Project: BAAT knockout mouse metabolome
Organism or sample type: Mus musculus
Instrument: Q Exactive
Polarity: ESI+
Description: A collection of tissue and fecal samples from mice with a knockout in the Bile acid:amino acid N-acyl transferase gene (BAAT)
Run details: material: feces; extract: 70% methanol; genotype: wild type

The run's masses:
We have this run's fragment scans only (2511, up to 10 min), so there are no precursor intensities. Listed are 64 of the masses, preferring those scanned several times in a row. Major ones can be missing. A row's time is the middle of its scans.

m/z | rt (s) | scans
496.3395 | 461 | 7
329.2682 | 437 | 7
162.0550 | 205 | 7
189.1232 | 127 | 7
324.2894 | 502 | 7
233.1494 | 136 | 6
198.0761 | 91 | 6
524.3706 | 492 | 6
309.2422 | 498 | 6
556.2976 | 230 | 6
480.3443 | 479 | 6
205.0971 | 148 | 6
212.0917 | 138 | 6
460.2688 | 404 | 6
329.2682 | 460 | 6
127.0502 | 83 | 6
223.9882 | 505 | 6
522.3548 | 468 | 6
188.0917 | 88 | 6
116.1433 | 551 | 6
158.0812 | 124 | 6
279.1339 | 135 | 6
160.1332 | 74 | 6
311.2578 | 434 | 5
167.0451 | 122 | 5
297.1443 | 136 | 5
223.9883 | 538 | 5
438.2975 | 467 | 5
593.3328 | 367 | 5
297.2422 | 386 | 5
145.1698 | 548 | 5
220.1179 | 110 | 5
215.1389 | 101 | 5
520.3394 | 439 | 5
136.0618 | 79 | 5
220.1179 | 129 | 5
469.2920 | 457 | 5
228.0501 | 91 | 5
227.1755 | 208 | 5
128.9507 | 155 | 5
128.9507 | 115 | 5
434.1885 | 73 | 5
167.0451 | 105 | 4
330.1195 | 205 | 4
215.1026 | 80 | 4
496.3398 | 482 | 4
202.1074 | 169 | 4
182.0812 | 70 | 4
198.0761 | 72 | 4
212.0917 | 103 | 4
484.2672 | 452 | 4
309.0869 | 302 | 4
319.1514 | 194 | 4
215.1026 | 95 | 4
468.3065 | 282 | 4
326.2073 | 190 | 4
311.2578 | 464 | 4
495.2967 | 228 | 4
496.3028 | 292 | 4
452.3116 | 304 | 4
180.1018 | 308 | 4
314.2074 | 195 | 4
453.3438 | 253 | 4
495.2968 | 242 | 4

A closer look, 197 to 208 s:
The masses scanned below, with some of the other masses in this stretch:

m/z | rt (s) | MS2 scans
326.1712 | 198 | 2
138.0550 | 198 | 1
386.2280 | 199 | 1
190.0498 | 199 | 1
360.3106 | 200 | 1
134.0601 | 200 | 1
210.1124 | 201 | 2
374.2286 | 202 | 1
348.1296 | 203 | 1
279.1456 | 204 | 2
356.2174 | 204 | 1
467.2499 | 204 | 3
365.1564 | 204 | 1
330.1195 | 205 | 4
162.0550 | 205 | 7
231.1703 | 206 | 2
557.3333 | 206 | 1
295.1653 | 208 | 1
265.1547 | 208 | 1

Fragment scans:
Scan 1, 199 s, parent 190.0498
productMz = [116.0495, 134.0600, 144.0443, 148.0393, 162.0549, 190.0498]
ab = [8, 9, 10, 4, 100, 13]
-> Likely Kynurenic acid, O=C(O)c1cc(=O)c2ccccc2[nH]1 (C10H7NO3, [M+H]+). Likely class: Quinolines and derivatives.
Ranked candidates for C10H7NO3 [M+H]+:
  Kynurenic acid, O=C(O)c1cc(=O)c2ccccc2[nH]1: 0.79
  8-hydroxy-2-quinolinecarboxylic acid, O=C(O)c1ccc2cccc(O)c2n1: 0.05
  none of these: 0.16
Fragment ions:
  116.0495: C8H6N+ (loss of C2H2O3)
  134.0600: C8H8NO+ (loss of C2O2)
  144.0443: C9H6NO+ (loss of CH2O2)
  162.0549: C9H8NO2+ (loss of CO)
  190.0498: precursor

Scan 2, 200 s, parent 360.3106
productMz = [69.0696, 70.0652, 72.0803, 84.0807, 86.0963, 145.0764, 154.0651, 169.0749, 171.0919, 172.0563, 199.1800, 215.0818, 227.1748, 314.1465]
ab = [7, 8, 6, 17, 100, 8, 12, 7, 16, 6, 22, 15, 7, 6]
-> Best ion formula, uncertain: C20H42NO4+. A better scan would help confirm this.
Fragment ions:
  69.0696: C5H9+
  70.0652: C4H8N+
  72.0803: C4H10N+
  84.0807: C5H10N+
  86.0963: C5H12N+

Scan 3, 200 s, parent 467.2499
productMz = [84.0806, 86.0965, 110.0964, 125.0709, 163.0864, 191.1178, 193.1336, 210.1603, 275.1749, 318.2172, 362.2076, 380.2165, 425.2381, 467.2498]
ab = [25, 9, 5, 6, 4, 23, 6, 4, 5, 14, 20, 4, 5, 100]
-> Best ion formula, uncertain: C22H35N4O7+. Likely class: Carboxylic acids and derivatives.
Ranked candidates for C22H34N4O7 [M+H]+:
  CC(=O)NC(CCCCN=c1ccn(CCCCC(NC(C)=O)C(=O)O)c(C)c1O)C(=O)O: 0.11
  none of these: 0.89
Fragment ions:
  84.0806: C5H10N+
  86.0965: C5H12N+
  110.0964: C7H12N+
  125.0709: C6H9N2O+
  163.0864: C9H11N2O+
  191.1178: C11H15N2O+
  193.1336: C11H17N2O+
  210.1603: C11H20N3O+
  275.1749: C16H23N2O2+ (loss of C6H12N2O5)
  318.2172: C18H28N3O2+ (loss of C4H7NO5)
  362.2076: C19H28N3O4+ (loss of C3H7NO3)
  380.2165: C19H30N3O5+ (loss of C3H5NO2)
  425.2381: C20H33N4O6+ (loss of C2H2O)
  467.2498: precursor

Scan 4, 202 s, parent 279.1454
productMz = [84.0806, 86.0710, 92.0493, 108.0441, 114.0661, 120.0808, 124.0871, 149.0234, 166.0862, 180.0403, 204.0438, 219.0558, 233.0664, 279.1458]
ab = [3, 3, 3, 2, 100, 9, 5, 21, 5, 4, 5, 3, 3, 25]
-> [M+H]+ of C13H18N4O3; probably CN(CC(=O)NC(Cc1ccccc1)C(=O)O)C(=N)N or a near isomer.
Fragment ions:
  114.0661: C4H8N3O+ (loss of C9H11NO2)
  120.0808: C8H10N+ (loss of C5H9N3O3)
  124.0871: C6H10N3+ (loss of C7H9NO3)
  149.0234: C8H5O3+ (loss of C5H14N4)
  166.0862: C9H12NO2+ (loss of C4H7N3O)
  279.1458: precursor

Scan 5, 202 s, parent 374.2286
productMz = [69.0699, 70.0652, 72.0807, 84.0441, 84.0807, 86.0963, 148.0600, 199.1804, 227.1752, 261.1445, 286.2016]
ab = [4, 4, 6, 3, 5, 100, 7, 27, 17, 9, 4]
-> [M+H]+ of C17H31N3O6; a weak lead is Ile-Ile-Glu, CCC(C)C(N)C(=O)NC(C(=O)NC(CCC(=O)O)C(=O)O)C(C)CC or something close to it.
Ranked candidates for C17H31N3O6 [M+H]+:
  Ile-Ile-Glu, CCC(C)C(N)C(=O)NC(C(=O)NC(CCC(=O)O)C(=O)O)C(C)CC: 0.17
  Leu-Leu-Glu, CC(C)CC(N)C(=O)NC(CC(C)C)C(=O)NC(CCC(=O)O)C(=O)O: 0.10
  Ile-Leu-Glu, CCC(C)C(N)C(=O)NC(CC(C)C)C(=O)NC(CCC(=O)O)C(=O)O: 0.07
  Leu-Ile-Glu, CCC(C)C(NC(=O)C(N)CC(C)C)C(=O)NC(CCC(=O)O)C(=O)O: 0.05
  none of these: 0.61
Fragment ions:
  69.0699: C5H9+
  72.0807: C4H10N+
  84.0807: C5H10N+
  86.0963: C5H12N+
  148.0600: C5H10NO4+
  199.1804: C11H23N2O+ (loss of C6H9NO5)
  227.1752: C12H23N2O2+ (loss of C5H9NO4)
  261.1445: C11H21N2O5+ (loss of C6H11NO)

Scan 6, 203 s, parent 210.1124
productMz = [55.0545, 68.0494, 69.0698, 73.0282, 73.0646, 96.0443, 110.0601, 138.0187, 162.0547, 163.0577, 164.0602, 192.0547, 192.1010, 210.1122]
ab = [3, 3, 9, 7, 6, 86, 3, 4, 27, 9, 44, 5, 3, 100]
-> Best ion formula, uncertain: C11H16NO3+.
Ranked candidates for C11H15NO3 [M+H]+:
  2-(3-hydroxypyridin-1-ium-1-yl)-4-methylpentanoate, CC(C)CC(C(=O)[O-])[n+]1cccc(O)c1: 0.14
  none of these: 0.86
Fragment ions:
  69.0698: C5H9+ (loss of C6H7NO3)
  73.0282: C3H5O2+ (loss of C8H11NO)
  73.0646: C4H9O+ (loss of C7H7NO2)
  96.0443: C5H6NO+ (loss of C6H10O2)
  138.0187: C6H4NO3+ (loss of C5H12)
  162.0547: C9H8NO2+
  210.1122: precursor

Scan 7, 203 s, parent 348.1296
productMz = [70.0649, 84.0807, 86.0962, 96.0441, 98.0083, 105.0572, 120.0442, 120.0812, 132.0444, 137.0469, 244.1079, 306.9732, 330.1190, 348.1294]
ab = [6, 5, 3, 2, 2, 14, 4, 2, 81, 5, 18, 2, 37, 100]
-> Best ion formula, uncertain: C15H18N5O5+. This ion alone may not settle the call.
Fragment ions:
  70.0649: C4H8N+
  84.0807: C5H10N+
  105.0572: C7H7N+•
  120.0442: C7H6NO+
  132.0444: C8H6NO+
  244.1079: C13H14N3O2+ (loss of C2H4N2O3)
  330.1190: C15H16N5O4+ (loss of H2O)
  348.1294: precursor

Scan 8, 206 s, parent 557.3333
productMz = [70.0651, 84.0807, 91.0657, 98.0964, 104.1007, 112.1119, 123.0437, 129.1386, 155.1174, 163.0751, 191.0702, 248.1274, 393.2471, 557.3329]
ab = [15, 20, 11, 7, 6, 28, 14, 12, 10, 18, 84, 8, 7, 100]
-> Ion C30H45N4O6+, likely [M+H]+ of C30H44N4O6; structure open.
Ranked candidates for C30H44N4O6 [M+H]+:
  COc1ccc(C=CC(=O)NCCCNCCCCN(CCCN)C(=O)CCc2ccc(O)c(O)c2)cc1OC (in silico): 0.06
  COc1ccc(C=CC(=O)NCCCNCCCCNCCCNC(=O)CCc2ccc(O)c(O)c2)cc1OC (in silico): 0.05
  none of these: 0.89
Fragment ions:
  70.0651: C4H8N+
  84.0807: C5H10N+
  98.0964: C6H12N+
  112.1119: C7H14N+
  123.0437: C7H7O2+
  129.1386: C7H17N2+
  155.1174: C8H15N2O+
  163.0751: C10H11O2+
  191.0702: C11H11O3+
  248.1274: C14H18NO3+
  557.3329: precursor

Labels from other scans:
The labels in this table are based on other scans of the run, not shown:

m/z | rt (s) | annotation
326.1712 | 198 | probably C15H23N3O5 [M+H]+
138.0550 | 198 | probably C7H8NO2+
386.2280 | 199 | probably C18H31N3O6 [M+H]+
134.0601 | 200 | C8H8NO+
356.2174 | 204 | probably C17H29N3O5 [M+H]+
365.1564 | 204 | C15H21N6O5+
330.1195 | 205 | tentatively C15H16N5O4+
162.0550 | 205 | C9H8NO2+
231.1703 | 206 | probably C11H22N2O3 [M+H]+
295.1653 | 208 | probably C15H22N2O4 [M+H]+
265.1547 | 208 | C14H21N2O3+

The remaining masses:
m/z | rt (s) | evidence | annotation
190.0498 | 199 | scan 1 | likely Kynurenic acid, C10H7NO3 [M+H]+
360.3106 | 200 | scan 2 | tentatively C20H42NO4+
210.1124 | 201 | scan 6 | tentatively C11H16NO3+
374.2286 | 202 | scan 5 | tentatively Ile-Ile-Glu or an isomer, C17H31N3O6 [M+H]+
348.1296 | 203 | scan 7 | tentatively C15H18N5O5+
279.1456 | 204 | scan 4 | likely CN(CC(=O)NC(Cc1ccccc1)C(=O)O)C(=N)N or an isomer, C13H18N4O3 [M+H]+
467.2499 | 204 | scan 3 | tentatively C22H35N4O7+
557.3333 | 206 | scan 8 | probably C30H44N4O6 [M+H]+